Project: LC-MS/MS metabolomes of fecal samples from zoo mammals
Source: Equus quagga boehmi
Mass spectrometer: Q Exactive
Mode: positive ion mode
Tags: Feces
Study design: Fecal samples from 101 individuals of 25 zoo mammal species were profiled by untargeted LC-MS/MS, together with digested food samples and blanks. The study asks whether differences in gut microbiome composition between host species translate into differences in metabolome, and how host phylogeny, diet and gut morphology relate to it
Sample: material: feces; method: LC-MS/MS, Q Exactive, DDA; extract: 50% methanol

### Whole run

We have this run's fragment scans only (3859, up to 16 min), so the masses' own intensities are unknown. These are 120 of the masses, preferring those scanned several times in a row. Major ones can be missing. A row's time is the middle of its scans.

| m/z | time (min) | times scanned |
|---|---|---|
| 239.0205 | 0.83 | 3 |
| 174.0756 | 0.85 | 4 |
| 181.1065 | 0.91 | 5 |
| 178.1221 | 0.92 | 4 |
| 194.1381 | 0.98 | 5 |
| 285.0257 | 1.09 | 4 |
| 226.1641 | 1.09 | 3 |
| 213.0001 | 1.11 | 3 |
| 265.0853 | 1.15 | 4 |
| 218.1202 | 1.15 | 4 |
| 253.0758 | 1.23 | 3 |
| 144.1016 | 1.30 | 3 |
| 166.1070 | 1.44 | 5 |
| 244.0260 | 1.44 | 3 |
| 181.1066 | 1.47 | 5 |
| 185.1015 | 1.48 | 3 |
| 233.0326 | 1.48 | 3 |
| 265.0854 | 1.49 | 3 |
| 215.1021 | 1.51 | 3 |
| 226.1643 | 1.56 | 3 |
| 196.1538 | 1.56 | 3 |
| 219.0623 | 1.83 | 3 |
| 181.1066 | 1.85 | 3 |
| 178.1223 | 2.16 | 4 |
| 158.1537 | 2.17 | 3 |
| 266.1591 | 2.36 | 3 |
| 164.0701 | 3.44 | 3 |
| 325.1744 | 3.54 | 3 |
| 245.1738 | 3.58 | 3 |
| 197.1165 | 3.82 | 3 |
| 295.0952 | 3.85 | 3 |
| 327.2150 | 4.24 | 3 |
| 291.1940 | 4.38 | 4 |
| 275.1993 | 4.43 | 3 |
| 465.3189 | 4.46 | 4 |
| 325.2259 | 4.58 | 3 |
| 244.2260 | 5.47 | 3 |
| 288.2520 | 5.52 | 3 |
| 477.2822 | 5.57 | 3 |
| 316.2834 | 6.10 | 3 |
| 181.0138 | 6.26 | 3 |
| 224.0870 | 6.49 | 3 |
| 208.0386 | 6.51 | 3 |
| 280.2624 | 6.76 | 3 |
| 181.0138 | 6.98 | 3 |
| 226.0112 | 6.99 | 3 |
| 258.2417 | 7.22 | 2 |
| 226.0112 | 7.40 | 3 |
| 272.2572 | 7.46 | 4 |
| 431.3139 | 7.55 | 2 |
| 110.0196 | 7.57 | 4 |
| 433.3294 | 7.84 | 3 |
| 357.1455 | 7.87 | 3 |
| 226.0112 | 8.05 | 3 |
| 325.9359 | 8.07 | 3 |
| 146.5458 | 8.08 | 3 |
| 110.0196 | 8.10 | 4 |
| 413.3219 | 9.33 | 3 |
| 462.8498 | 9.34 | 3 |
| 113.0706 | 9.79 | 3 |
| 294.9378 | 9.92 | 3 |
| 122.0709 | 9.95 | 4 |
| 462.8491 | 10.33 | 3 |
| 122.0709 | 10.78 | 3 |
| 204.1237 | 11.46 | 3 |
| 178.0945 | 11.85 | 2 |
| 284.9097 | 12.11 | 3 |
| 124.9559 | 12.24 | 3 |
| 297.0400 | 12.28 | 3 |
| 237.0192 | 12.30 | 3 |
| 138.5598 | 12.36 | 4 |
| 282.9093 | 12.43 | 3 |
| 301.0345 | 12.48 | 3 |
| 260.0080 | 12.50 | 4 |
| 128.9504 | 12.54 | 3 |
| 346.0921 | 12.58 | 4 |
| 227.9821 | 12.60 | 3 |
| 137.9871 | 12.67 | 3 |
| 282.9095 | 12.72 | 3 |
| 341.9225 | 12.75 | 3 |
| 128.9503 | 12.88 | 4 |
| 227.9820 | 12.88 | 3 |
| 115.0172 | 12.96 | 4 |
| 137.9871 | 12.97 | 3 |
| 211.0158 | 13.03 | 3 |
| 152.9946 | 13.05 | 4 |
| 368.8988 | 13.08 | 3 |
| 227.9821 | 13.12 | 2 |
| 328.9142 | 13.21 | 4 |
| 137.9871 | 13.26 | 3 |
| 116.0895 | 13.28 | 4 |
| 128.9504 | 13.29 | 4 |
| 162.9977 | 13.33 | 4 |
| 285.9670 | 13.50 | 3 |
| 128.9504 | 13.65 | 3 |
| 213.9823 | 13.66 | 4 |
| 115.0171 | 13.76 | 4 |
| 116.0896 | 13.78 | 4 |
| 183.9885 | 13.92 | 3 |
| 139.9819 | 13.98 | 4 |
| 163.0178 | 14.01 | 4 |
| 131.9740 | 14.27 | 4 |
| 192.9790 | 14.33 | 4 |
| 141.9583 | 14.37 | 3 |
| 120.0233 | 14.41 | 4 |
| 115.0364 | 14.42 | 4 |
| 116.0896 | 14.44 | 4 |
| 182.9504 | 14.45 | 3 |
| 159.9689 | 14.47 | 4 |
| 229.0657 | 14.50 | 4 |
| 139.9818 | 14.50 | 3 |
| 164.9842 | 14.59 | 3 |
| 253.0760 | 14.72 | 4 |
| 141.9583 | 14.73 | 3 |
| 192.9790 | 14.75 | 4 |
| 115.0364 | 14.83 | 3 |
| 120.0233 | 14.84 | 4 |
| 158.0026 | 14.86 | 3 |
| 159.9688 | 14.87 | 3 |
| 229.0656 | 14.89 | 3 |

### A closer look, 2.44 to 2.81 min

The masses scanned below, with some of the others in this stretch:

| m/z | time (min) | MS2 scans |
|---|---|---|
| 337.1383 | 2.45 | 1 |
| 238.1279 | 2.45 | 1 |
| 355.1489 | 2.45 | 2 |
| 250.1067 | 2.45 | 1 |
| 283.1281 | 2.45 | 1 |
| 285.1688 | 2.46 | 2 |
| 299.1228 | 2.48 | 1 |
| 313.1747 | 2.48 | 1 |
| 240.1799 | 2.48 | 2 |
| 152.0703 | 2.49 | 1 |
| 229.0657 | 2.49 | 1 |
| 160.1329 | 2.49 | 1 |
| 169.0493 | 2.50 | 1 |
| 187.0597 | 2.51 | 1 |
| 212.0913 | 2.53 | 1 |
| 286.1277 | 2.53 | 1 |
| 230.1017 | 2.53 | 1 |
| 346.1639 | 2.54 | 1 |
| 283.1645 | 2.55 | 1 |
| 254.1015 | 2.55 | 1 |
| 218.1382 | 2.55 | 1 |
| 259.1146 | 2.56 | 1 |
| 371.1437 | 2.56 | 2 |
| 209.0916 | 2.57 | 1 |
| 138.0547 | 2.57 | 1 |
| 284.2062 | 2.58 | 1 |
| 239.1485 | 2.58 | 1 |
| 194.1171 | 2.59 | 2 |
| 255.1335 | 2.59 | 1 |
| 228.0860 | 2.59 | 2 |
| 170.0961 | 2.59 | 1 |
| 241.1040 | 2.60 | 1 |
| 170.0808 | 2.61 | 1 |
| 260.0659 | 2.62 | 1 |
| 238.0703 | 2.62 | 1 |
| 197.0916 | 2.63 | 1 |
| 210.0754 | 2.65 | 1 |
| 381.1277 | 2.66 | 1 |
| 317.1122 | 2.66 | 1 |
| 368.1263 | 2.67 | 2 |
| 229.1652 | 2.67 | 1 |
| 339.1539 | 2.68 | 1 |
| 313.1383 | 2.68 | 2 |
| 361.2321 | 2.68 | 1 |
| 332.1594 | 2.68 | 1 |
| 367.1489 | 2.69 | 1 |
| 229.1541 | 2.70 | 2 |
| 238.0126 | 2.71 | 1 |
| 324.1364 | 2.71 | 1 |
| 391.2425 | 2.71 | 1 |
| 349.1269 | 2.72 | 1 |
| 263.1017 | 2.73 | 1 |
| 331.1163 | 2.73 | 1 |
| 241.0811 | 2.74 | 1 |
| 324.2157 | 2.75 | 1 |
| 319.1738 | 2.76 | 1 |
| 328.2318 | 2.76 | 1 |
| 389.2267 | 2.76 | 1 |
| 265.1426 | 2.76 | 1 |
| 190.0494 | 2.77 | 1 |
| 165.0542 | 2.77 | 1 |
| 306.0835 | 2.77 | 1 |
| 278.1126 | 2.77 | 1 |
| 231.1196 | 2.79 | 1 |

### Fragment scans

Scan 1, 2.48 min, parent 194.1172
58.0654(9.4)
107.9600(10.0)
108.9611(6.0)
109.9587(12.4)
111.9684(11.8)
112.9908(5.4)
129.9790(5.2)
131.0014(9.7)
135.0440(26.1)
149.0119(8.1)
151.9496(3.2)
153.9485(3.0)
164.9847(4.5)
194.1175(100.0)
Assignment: Ion formula probably C11H16NO2+.

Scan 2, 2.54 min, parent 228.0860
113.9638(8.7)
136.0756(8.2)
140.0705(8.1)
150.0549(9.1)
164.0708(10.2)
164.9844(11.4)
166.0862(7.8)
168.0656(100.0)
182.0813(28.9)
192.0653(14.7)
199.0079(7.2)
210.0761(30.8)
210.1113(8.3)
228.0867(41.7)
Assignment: Likely formula C10H13NO5 ([M+H]+, ion C10H14NO5+).
Annotated peaks:
- 136.0756 C8H10NO+ loss of C2H4O4
- 140.0705 C7H10NO2+ loss of C3H4O3
- 150.0549 C8H8NO2+ loss of C2H6O3
- 164.0708 C9H10NO2+ loss of CH2O2 + H2O
- 166.0862 C9H12NO2+ loss of CH2O3
- 168.0656 C8H10NO3+ loss of C2H4O2
- 182.0813 C9H12NO3+ loss of CH2O2
- 192.0653 C10H10NO3+ loss of 2 H2O
- 210.0761 C10H12NO4+ loss of H2O
- 228.0867 precursor

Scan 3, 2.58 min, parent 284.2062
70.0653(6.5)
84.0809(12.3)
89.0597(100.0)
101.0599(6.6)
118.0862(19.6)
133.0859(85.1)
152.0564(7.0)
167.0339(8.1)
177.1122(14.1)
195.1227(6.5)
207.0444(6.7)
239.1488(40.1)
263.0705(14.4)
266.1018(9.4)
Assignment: Likely formula C12H26O6 ([M+NH4]+, ion C12H30NO6+). Likely class: Organooxygen compounds.
Chance of each structure for C12H26O6 [M+NH4]+:
- 3,6,9,12,15-Pentaoxaheptadecan-1-ol, CCOCCOCCOCCOCCOCCO 0.41
- not listed 0.59
Annotated peaks:
- 89.0597 C4H9O2+
- 101.0599 C5H9O2+
- 133.0859 C6H13O3+
- 195.1227 C8H19O5+ loss of C4H11NO
- 239.1488 C10H23O6+ loss of C2H7N

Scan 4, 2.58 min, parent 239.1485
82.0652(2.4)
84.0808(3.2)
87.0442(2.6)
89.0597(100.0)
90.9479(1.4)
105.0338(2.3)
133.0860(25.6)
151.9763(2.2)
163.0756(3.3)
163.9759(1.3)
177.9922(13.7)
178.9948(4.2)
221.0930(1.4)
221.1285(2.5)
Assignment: [M+H]+ of C10H22O6; a weak lead is pentaethylene glycol, OCCOCCOCCOCCOCCO or something close to it. A better scan would help confirm this.
Chance of each structure for C10H22O6 [M+H]+:
- pentaethylene glycol, OCCOCCOCCOCCOCCO 0.35
- not listed 0.65
Annotated peaks:
- 89.0597 C4H9O2+
- 133.0860 C6H13O3+

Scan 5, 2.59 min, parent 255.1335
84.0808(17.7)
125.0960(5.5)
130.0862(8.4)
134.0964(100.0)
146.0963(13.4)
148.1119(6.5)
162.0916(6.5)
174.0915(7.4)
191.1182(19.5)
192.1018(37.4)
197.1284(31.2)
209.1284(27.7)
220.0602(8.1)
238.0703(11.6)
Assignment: Likely formula C12H18N2O4 ([M+H]+, ion C12H19N2O4+).
Chance of each structure for C12H18N2O4 [M+H]+:
- pyrraline, NC(CCCCn1c(C=O)ccc1CO)C(=O)O 0.09
- NC(CCCCn1cccc1C(=O)CO)C(=O)O (in silico) 0.05
- not listed 0.86
Annotated peaks:
- 84.0808 C5H10N+
- 125.0960 C8H13O+
- 130.0862 C6H12NO2+
- 134.0964 C9H12N+
- 146.0963 C10H12N+
- 148.1119 C10H14N+
- 162.0916 C10H12NO+ loss of C2H7NO3
- 174.0915 C11H12NO+
- 191.1182 C11H15N2O+ loss of CH2O2 + H2O
- 192.1018 C11H14NO2+ loss of CH5NO2
- 197.1284 C10H17N2O2+ loss of C2H2O2
- 209.1284 C11H17N2O2+ loss of CH2O2

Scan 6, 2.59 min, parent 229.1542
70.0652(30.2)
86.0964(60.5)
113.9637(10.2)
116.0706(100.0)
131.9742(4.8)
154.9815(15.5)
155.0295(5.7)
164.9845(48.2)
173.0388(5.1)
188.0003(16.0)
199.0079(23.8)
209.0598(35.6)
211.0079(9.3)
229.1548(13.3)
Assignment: Likely formula C11H20N2O3 ([M+H]+, ion C11H21N2O3+).
Chance of each structure for C11H20N2O3 [M+H]+:
- Leucylproline, CC(C)CC(N)C(=O)N1CCCC1C(=O)O 0.18
- H-Ile-Pro-OH, CCC(C)C(N)C(=O)N1CCCC1C(=O)O 0.12
- not listed 0.70
Annotated peaks:
- 70.0652 C4H8N+
- 86.0964 C5H12N+
- 116.0706 C5H10NO2+
- 229.1548 precursor

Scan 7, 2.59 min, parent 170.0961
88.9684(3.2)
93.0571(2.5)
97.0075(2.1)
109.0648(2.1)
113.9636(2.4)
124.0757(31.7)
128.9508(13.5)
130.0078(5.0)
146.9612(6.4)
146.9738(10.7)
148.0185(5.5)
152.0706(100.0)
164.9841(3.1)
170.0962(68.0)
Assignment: Ion formula probably C12H12N+. Some main peaks are unassigned, so the spectrum may be mixed.

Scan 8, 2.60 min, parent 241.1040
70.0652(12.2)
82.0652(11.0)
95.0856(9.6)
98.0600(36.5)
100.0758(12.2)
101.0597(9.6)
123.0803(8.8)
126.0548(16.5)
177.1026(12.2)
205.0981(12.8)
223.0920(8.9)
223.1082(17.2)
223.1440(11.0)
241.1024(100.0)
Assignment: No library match. No confident formula. Small ions: 101.0597 C5H9O2+, 98.0600 C5H8NO+, 95.0856 C7H11+.

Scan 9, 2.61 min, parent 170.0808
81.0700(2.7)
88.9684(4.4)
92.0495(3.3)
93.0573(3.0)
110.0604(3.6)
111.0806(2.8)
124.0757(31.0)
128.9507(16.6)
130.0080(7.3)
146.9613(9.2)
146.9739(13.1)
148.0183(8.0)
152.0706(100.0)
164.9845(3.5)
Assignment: Likely formula C8H11NO3 ([M+H]+, ion C8H12NO3+).
Annotated peaks:
- 124.0757 C7H10NO+ loss of CH2O2
- 152.0706 C8H10NO2+ loss of H2O

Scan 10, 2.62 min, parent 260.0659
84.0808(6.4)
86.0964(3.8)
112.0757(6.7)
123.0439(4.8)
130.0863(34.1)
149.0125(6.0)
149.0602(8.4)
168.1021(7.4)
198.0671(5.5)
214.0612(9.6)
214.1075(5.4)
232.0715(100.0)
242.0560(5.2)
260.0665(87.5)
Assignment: Ion formula probably C12H10N3O4+.
Annotated peaks:
- 123.0439 C7H7O2+
- 149.0602 C9H9O2+
- 198.0671 C11H8N3O+ loss of CH2O3
- 214.0612 C11H8N3O2+ loss of CH2O2
- 232.0715 C11H10N3O3+ loss of CO
- 242.0560 C12H8N3O3+ loss of H2O
- 260.0665 precursor

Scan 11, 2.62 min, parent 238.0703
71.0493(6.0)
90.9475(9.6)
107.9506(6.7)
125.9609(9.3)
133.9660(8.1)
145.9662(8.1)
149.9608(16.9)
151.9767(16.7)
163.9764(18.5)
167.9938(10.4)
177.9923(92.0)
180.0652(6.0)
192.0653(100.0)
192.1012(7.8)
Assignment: Likely formula C11H11NO5 ([M+H]+, ion C11H12NO5+).

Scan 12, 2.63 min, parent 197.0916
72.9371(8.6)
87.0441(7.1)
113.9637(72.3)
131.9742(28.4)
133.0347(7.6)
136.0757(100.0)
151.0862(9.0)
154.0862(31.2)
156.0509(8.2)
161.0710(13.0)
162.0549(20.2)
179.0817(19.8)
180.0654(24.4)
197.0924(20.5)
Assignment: Ion formula probably C9H13N2O3+. May be an in-source fragment.
Annotated peaks:
- 87.0441 C4H7O2+
- 136.0757 C8H10NO+ loss of CH3NO2
- 151.0862 C8H11N2O+ loss of CH2O2
- 154.0862 C8H12NO2+ loss of HNCO
- 161.0710 C9H9N2O+ loss of 2 H2O
- 162.0549 C9H8NO2+ loss of H2O + NH3
- 179.0817 C9H11N2O2+ loss of H2O
- 180.0654 C9H10NO3+ loss of NH3
- 197.0924 precursor

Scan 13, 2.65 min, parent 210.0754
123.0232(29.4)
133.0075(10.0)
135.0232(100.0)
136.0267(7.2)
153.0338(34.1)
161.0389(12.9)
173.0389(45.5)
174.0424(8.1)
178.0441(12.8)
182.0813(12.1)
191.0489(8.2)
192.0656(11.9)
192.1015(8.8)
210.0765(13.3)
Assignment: Reads as calcium adduct ion (CaC5H15N4ONa+).

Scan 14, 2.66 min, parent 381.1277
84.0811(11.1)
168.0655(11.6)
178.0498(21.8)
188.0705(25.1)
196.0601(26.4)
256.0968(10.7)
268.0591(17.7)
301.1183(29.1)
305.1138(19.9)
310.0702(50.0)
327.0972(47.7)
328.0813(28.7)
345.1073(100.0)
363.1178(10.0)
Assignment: Likely formula C17H20N2O8 ([M+H]+, ion C17H21N2O8+).
Annotated peaks:
- 84.0811 C5H10N+
- 168.0655 C8H10NO3+
- 178.0498 C9H8NO3+
- 188.0705 C11H10NO2+
- 196.0601 C9H10NO4+
- 256.0968 C15H14NO3+
- 301.1183 C16H17N2O4+ loss of CH4O4
- 305.1138 C15H17N2O5+ loss of C2H4O3
- 310.0702 C17H12NO5+
- 327.0972 C17H15N2O5+ loss of 3 H2O
- 328.0813 C17H14NO6+ loss of 2 H2O + NH3
- 345.1073 C17H17N2O6+ loss of 2 H2O
- 363.1178 C17H19N2O7+ loss of H2O

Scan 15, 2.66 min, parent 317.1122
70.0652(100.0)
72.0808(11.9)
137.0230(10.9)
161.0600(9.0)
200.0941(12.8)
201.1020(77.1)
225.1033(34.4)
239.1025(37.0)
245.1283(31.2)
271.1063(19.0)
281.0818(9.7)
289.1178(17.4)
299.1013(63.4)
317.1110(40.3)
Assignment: Ion formula probably C16H17N2O5+.
Annotated peaks:
- 70.0652 C4H8N+
- 72.0808 C4H10N+
- 137.0230 C7H5O3+
- 161.0600 C10H9O2+
- 200.0941 C12H12N2O+•
- 201.1020 C12H13N2O+
- 245.1283 C14H17N2O2+ loss of C2O3
- 289.1178 C15H17N2O4+ loss of CO
- 299.1013 C16H15N2O4+ loss of H2O
- 317.1110 precursor

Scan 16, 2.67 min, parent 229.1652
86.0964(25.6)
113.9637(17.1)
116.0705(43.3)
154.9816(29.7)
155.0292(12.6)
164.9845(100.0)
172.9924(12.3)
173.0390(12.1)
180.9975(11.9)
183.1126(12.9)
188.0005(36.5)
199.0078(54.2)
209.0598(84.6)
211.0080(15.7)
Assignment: Ion formula probably C10H21N4O2+. This spectrum alone may not be enough to confirm it. Some main peaks are unassigned, so the spectrum may be mixed.

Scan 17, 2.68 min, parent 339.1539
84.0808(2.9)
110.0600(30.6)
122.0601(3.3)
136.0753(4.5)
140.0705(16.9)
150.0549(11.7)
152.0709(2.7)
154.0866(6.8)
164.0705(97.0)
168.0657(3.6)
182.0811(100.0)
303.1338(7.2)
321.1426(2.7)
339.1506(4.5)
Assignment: The ion is C16H23N2O6+.
Annotated peaks:
- 110.0600 C6H8NO+
- 136.0753 C8H10NO+
- 140.0705 C7H10NO2+
- 150.0549 C8H8NO2+
- 154.0866 C8H12NO2+
- 164.0705 C9H10NO2+
- 182.0811 C9H12NO3+
- 303.1338 C16H19N2O4+ loss of 2 H2O

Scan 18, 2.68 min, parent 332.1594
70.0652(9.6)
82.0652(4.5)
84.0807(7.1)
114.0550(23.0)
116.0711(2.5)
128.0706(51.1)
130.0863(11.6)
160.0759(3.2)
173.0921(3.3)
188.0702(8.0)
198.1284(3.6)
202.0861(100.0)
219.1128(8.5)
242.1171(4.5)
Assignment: Likely formula C17H21N3O4 ([M+H]+, ion C17H22N3O4+).
Annotated peaks:
- 70.0652 C4H8N+
- 82.0652 C5H8N+
- 84.0807 C5H10N+
- 114.0550 C5H8NO2+
- 128.0706 C6H10NO2+
- 130.0863 C6H12NO2+
- 188.0702 C11H10NO2+
- 202.0861 C12H12NO2+
- 219.1128 C12H15N2O2+
- 242.1171 C15H16NO2+ loss of C2H6N2O2

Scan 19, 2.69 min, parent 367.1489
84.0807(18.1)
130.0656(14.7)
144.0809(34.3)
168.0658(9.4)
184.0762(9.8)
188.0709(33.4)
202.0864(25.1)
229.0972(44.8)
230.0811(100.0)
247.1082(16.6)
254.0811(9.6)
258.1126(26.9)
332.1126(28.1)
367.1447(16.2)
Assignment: Likely 1-beta-D-Glucopyranosyl-L-tryptophan, NC(Cc1cn(C2OC(CO)C(O)C(O)C2O)c2ccccc12)C(=O)O or a close isomer (C17H22N2O7, [M+H]+).
Annotated peaks:
- 84.0807 C5H10N+
- 130.0656 C9H8N+
- 144.0809 C10H10N+
- 168.0658 C8H10NO3+
- 184.0762 C12H10NO+
- 188.0709 C11H10NO2+
- 202.0864 C12H12NO2+
- 229.0972 C13H13N2O2+
- 230.0811 C13H12NO3+
- 247.1082 C13H15N2O3+
- 254.0811 C15H12NO3+
- 258.1126 C15H16NO3+
- 332.1126 C17H18NO6+ loss of H2O + NH3

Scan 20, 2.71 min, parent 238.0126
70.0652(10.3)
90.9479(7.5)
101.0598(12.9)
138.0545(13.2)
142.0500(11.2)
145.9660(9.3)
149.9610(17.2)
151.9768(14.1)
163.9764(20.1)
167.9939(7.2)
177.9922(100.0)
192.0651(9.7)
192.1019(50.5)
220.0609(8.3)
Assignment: Reads as iron adduct ion (FeC6H14O6+). A better scan would help confirm this.

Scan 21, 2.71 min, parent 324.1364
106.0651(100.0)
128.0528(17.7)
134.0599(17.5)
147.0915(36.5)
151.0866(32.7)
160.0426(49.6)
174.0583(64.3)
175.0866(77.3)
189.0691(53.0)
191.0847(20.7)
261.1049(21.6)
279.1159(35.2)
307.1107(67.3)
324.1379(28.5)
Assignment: Likely CC1(C)SC(CNC(=O)C(N)c2ccccc2)NC1C(=O)O (C15H21N3O3S, [M+H]+).
Chance of each structure for C15H21N3O3S [M+H]+:
- CC1(C)SC(CNC(=O)C(N)c2ccccc2)NC1C(=O)O 0.71
- not listed 0.29
Annotated peaks:
- 106.0651 C7H8N+ from *C(N)c1ccccc1
- 128.0528 C6H10NS+
- 134.0599 C8H8NO+ from *C(=O)C(N)c1ccccc1
- 147.0915 C9H11N2+
- 151.0866 C8H11N2O+ from *NC(=O)C(N)c1ccccc1
- 160.0426 C6H10NO2S+ from *C1NC(C(=O)O)C(C)(C)S1
- 174.0583 C7H12NO2S+ from *CC1NC(C(=O)O)C(C)(C)S1
- 175.0866 C10H11N2O+
- 189.0691 C7H13N2O2S+ from *NCC1NC(C(=O)O)C(C)(C)S1
- 191.0847 C7H15N2O2S+ from *NCC1NC(C(=O)O)C(C)(C)S1
- 261.1049 C14H17N2OS+ loss of CH5NO2
- 279.1159 C14H19N2O2S+ loss of CH3NO
- 307.1107 C15H19N2O3S+ loss of NH3
- 324.1379 precursor

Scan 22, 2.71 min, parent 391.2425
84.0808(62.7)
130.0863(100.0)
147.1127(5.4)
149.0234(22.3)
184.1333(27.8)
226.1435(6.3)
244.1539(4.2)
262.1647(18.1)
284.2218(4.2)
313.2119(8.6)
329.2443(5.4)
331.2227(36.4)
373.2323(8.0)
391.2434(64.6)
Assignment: Likely formula C18H34N2O7 ([M+H]+, ion C18H35N2O7+).
Annotated peaks:
- 84.0808 C5H10N+
- 130.0863 C6H12NO2+
- 147.1127 C6H15N2O2+
- 149.0234 C8H5O3+
- 184.1333 C10H18NO2+
- 226.1435 C12H20NO3+
- 244.1539 C12H22NO4+
- 262.1647 C12H24NO5+
- 284.2218 C16H30NO3+
- 313.2119 C16H29N2O4+ loss of C2H6O3
- 329.2443 C17H33N2O4+ loss of CH2O3
- 331.2227 C16H31N2O5+ loss of C2H4O2
- 373.2323 C18H33N2O6+ loss of H2O
- 391.2434 precursor

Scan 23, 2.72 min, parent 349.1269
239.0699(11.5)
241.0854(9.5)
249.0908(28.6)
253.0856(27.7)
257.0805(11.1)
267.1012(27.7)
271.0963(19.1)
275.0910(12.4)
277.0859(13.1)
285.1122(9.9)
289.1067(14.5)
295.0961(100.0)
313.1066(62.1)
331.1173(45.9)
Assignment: The ion is C18H21O7+.
Annotated peaks:
- 239.0699 C15H11O3+
- 241.0854 C15H13O3+
- 249.0908 C17H13O2+
- 253.0856 C16H13O3+
- 257.0805 C15H13O4+ loss of C3H8O3
- 267.1012 C17H15O3+
- 271.0963 C16H15O4+ loss of C2H6O3
- 275.0910 C15H15O5+ loss of C3H6O2
- 277.0859 C18H13O3+
- 285.1122 C17H17O4+ loss of CH2O2 + H2O
- 289.1067 C16H17O5+ loss of C2H4O2
- 295.0961 C18H15O4+ loss of 3 H2O
- 313.1066 C18H17O5+ loss of 2 H2O
- 331.1173 C18H19O6+ loss of H2O

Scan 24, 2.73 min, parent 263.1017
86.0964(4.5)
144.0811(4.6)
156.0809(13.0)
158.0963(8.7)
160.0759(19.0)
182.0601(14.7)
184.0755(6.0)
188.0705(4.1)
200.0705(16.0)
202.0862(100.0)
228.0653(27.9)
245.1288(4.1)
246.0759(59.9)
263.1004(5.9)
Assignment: Likely formula C13H14N2O4 ([M+H]+, ion C13H15N2O4+).
Chance of each structure for C13H14N2O4 [M+H]+:
- 2-(1H-indol-3-ylmethylamino)butanedioic acid, O=C(O)CC(NCc1c[nH]c2ccccc12)C(=O)O 0.10
- not listed 0.90
Annotated peaks:
- 144.0811 C10H10N+
- 156.0809 C11H10N+
- 158.0963 C11H12N+
- 160.0759 C10H10NO+
- 182.0601 C12H8NO+
- 184.0755 C12H10NO+ loss of CH5NO3
- 188.0705 C11H10NO2+ loss of C2H5NO2
- 200.0705 C12H10NO2+ loss of CH5NO2
- 202.0862 C12H12NO2+ loss of CH3NO2
- 228.0653 C13H10NO3+ loss of H2O + NH3
- 246.0759 C13H12NO4+ loss of NH3
- 263.1004 precursor

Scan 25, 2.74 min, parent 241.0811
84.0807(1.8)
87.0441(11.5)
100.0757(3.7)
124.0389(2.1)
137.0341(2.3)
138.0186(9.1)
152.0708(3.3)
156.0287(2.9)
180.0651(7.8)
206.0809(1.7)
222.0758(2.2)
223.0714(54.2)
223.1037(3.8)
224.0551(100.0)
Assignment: Likely formula C10H12N2O5 ([M+H]+, ion C10H13N2O5+).
Annotated peaks:
- 87.0441 C4H7O2+
- 138.0186 C6H4NO3+
- 180.0651 C9H10NO3+ loss of CH3NO2
- 223.0714 C10H11N2O4+ loss of H2O
- 224.0551 C10H10NO5+ loss of NH3

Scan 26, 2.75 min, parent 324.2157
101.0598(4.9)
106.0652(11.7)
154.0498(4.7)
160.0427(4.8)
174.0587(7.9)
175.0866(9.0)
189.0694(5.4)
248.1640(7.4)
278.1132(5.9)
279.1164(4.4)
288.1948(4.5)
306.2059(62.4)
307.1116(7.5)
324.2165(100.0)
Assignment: The ion is C18H30NO4+.
Annotated peaks:
- 101.0598 C5H9O2+
- 106.0652 C7H8N+
- 154.0498 C7H8NO3+
- 248.1640 C15H22NO2+ loss of C3H8O2
- 288.1948 C18H26NO2+ loss of 2 H2O
- 306.2059 C18H28NO3+ loss of H2O
- 324.2165 precursor

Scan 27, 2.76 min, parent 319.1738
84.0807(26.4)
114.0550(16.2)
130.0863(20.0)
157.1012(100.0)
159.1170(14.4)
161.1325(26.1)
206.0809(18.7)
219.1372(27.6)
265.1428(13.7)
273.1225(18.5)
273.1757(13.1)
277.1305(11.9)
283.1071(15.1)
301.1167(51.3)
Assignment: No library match. No confident formula. Neutral losses: 3 H2O to 265.1428. Small ions: 161.1325 C12H17+, 159.1170 C12H15+, 157.1012 C12H13+, 130.0863 C6H12NO2+, 114.0550 C5H8NO2+, 84.0807 C5H10N+. Commonly read as 84.0807 (lysine or pipecolate immonium), though other structures fit.

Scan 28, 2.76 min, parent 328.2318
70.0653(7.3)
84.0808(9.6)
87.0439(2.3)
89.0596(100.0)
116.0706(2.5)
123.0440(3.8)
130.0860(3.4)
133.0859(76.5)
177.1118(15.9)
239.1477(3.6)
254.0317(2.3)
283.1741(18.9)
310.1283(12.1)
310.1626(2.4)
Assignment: Likely formula C14H30O7 ([M+NH4]+, ion C14H34NO7+). Likely class: Organooxygen compounds.
Chance of each structure for C14H30O7 [M+NH4]+:
- CCOCCOCCOCCOCCOCCOCCO 0.48
- CCC(O)COCCOCCOCCOCCOCCO 0.03
- not listed 0.49
Annotated peaks:
- 89.0596 C4H9O2+
- 133.0859 C6H13O3+
- 177.1118 C8H17O4+
- 283.1741 C12H27O7+ loss of C2H7N

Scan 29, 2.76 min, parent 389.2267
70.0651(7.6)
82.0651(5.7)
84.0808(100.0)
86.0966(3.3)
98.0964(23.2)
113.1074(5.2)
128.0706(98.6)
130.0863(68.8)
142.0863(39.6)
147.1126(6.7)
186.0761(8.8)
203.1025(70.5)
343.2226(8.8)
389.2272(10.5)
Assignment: Likely formula C18H32N2O7 ([M+H]+, ion C18H33N2O7+).
Annotated peaks:
- 70.0651 C4H8N+
- 82.0651 C5H8N+
- 84.0808 C5H10N+
- 98.0964 C6H12N+
- 113.1074 C6H13N2+
- 128.0706 C6H10NO2+
- 130.0863 C6H12NO2+
- 142.0863 C7H12NO2+
- 147.1126 C6H15N2O2+
- 186.0761 C8H12NO4+
- 203.1025 C8H15N2O4+
- 343.2226 C17H31N2O5+ loss of CH2O2
- 389.2272 precursor

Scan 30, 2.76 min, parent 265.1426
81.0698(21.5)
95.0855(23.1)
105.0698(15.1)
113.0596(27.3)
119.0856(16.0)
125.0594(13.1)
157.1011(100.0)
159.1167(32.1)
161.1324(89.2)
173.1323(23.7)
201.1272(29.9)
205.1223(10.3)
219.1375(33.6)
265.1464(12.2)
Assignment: The ion is C15H21O4+.
Annotated peaks:
- 81.0698 C6H9+
- 95.0855 C7H11+
- 105.0698 C8H9+
- 113.0596 C6H9O2+
- 119.0856 C9H11+
- 125.0594 C7H9O2+
- 157.1011 C12H13+
- 159.1167 C12H15+
- 161.1324 C12H17+
- 173.1323 C13H17+ loss of C2H4O4
- 201.1272 C14H17O+ loss of CH2O2 + H2O
- 205.1223 C13H17O2+ loss of C2H4O2
- 219.1375 C14H19O2+ loss of CH2O2
- 265.1464 precursor

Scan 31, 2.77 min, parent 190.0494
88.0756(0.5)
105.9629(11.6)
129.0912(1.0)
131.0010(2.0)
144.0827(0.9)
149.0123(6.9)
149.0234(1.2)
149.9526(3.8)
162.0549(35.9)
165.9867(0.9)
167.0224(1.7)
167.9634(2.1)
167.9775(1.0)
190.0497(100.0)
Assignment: Likely formula C10H7NO3 ([M+H]+, ion C10H8NO3+).
Annotated peaks:
- 162.0549 C9H8NO2+ loss of CO
- 190.0497 precursor

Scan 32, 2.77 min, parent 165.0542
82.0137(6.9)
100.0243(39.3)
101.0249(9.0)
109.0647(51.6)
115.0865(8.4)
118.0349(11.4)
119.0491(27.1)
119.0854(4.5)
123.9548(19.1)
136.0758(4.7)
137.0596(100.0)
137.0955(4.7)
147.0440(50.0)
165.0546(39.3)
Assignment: The ion is C9H9O3+.
Annotated peaks:
- 109.0647 C7H9O+ loss of C2O2
- 119.0491 C8H7O+ loss of CH2O2
- 137.0596 C8H9O2+ loss of CO
- 147.0440 C9H7O2+ loss of H2O
- 165.0546 precursor

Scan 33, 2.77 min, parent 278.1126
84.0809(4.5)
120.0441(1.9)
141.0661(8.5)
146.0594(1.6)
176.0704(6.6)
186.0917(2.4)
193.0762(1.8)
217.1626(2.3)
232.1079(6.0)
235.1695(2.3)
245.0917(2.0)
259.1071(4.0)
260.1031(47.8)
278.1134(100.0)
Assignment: Likely formula C13H15N3O4 ([M+H]+, ion C13H16N3O4+).
Annotated peaks:
- 84.0809 C5H10N+
- 141.0661 C6H9N2O2+
- 176.0704 C10H10NO2+
- 186.0917 C12H12NO+ loss of CH4N2O3
- 232.1079 C12H14N3O2+ loss of CH2O2
- 260.1031 C13H14N3O3+ loss of H2O
- 278.1134 precursor

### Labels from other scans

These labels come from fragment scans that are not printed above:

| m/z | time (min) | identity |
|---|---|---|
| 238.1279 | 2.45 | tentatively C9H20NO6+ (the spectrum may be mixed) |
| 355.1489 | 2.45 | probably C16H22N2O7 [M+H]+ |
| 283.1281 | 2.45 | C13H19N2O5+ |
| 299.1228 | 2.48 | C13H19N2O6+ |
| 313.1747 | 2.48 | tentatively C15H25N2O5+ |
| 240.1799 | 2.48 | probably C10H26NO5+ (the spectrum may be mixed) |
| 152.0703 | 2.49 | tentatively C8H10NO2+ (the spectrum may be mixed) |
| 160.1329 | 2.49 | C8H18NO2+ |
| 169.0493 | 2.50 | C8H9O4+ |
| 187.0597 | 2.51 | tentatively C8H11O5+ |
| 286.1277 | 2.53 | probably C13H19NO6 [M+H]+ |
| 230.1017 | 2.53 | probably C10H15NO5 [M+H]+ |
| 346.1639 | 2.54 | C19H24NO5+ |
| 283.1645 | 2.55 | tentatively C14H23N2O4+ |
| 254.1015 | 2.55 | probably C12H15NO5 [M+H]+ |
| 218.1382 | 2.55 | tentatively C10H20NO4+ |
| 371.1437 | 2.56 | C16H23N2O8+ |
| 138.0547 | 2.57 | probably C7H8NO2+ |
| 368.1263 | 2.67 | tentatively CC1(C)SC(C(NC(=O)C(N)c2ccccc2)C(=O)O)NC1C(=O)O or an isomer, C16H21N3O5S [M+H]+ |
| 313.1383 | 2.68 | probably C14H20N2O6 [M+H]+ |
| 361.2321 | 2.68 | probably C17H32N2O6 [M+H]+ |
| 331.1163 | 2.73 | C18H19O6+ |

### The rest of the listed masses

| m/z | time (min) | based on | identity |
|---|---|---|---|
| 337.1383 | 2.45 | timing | probably [M+H-H2O]+ of the molecule that gives 355.1489 (C16H22N2O7) |
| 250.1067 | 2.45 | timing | probably [M+H-2H2O]+ of the molecule that gives 286.1277 (C13H19NO6) |
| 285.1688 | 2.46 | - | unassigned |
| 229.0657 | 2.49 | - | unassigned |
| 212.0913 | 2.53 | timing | probably [M+H-H2O]+ of the molecule that gives 230.1017 (C10H15NO5) |
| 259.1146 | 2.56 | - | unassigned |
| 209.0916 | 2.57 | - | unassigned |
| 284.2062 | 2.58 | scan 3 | probably C12H26O6 [M+NH4]+ |
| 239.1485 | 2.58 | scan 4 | tentatively pentaethylene glycol or an isomer, C10H22O6 [M+H]+, usually a lab contaminant |
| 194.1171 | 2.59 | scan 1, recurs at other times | tentatively C11H16NO2+ (perhaps background, or a peak's tail) |
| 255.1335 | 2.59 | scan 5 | probably C12H18N2O4 [M+H]+ |
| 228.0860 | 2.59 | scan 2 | probably C10H13NO5 [M+H]+ |
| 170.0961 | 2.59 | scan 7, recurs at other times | tentatively C12H12N+ (the spectrum may be mixed) (perhaps background, or a peak's tail) |
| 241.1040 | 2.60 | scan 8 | unassigned |
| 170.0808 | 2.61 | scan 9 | probably C8H11NO3 [M+H]+ |
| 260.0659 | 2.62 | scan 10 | tentatively C12H10N3O4+ |
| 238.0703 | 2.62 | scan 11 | probably C11H11NO5 [M+H]+ |
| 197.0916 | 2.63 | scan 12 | tentatively C9H13N2O3+ |
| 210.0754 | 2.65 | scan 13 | probably a calcium adduct ion |
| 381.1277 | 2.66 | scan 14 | probably C17H20N2O8 [M+H]+ |
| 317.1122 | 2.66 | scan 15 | tentatively C16H17N2O5+ |
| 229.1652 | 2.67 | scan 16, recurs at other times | tentatively C10H21N4O2+ (the spectrum may be mixed) (perhaps background, or a peak's tail) |
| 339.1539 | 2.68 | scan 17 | C16H23N2O6+ |
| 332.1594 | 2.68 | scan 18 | probably C17H21N3O4 [M+H]+ |
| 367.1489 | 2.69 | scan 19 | likely 1-beta-D-Glucopyranosyl-L-tryptophan or an isomer, C17H22N2O7 [M+H]+ |
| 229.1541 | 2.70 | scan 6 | probably C11H20N2O3 [M+H]+ |
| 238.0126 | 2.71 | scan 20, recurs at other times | probably an iron adduct ion (perhaps background, or a peak's tail) |
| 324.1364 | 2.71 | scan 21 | likely CC1(C)SC(CNC(=O)C(N)c2ccccc2)NC1C(=O)O, C15H21N3O3S [M+H]+ |
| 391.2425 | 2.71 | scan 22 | probably C18H34N2O7 [M+H]+ |
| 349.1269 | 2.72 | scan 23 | C18H21O7+ |
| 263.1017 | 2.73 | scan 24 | probably C13H14N2O4 [M+H]+ |
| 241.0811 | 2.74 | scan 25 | probably C10H12N2O5 [M+H]+ |
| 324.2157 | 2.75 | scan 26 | C18H30NO4+ |
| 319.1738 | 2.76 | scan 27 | unassigned |
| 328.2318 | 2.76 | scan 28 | probably C14H30O7 [M+NH4]+ |
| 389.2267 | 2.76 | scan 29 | probably C18H32N2O7 [M+H]+ |
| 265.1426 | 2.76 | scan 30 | C15H21O4+ |
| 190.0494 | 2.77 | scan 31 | probably C10H7NO3 [M+H]+ |
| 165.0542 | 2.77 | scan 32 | C9H9O3+ |
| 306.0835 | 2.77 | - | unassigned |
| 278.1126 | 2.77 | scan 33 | probably C13H15N3O4 [M+H]+ |
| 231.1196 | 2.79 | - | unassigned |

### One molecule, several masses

- At 2.45 min, 2 masses probably come from one molecule, C16H22N2O7: 355.1489 [M+H]+ and 337.1383 [M+H-H2O]+.
- At 2.53 min, 2 masses probably come from one molecule, C13H19NO6: 286.1277 [M+H]+ and 250.1067 [M+H-2H2O]+.
- At 2.53 min, 2 masses probably come from one molecule, C10H15NO5: 230.1017 [M+H]+ and 212.0913 [M+H-H2O]+.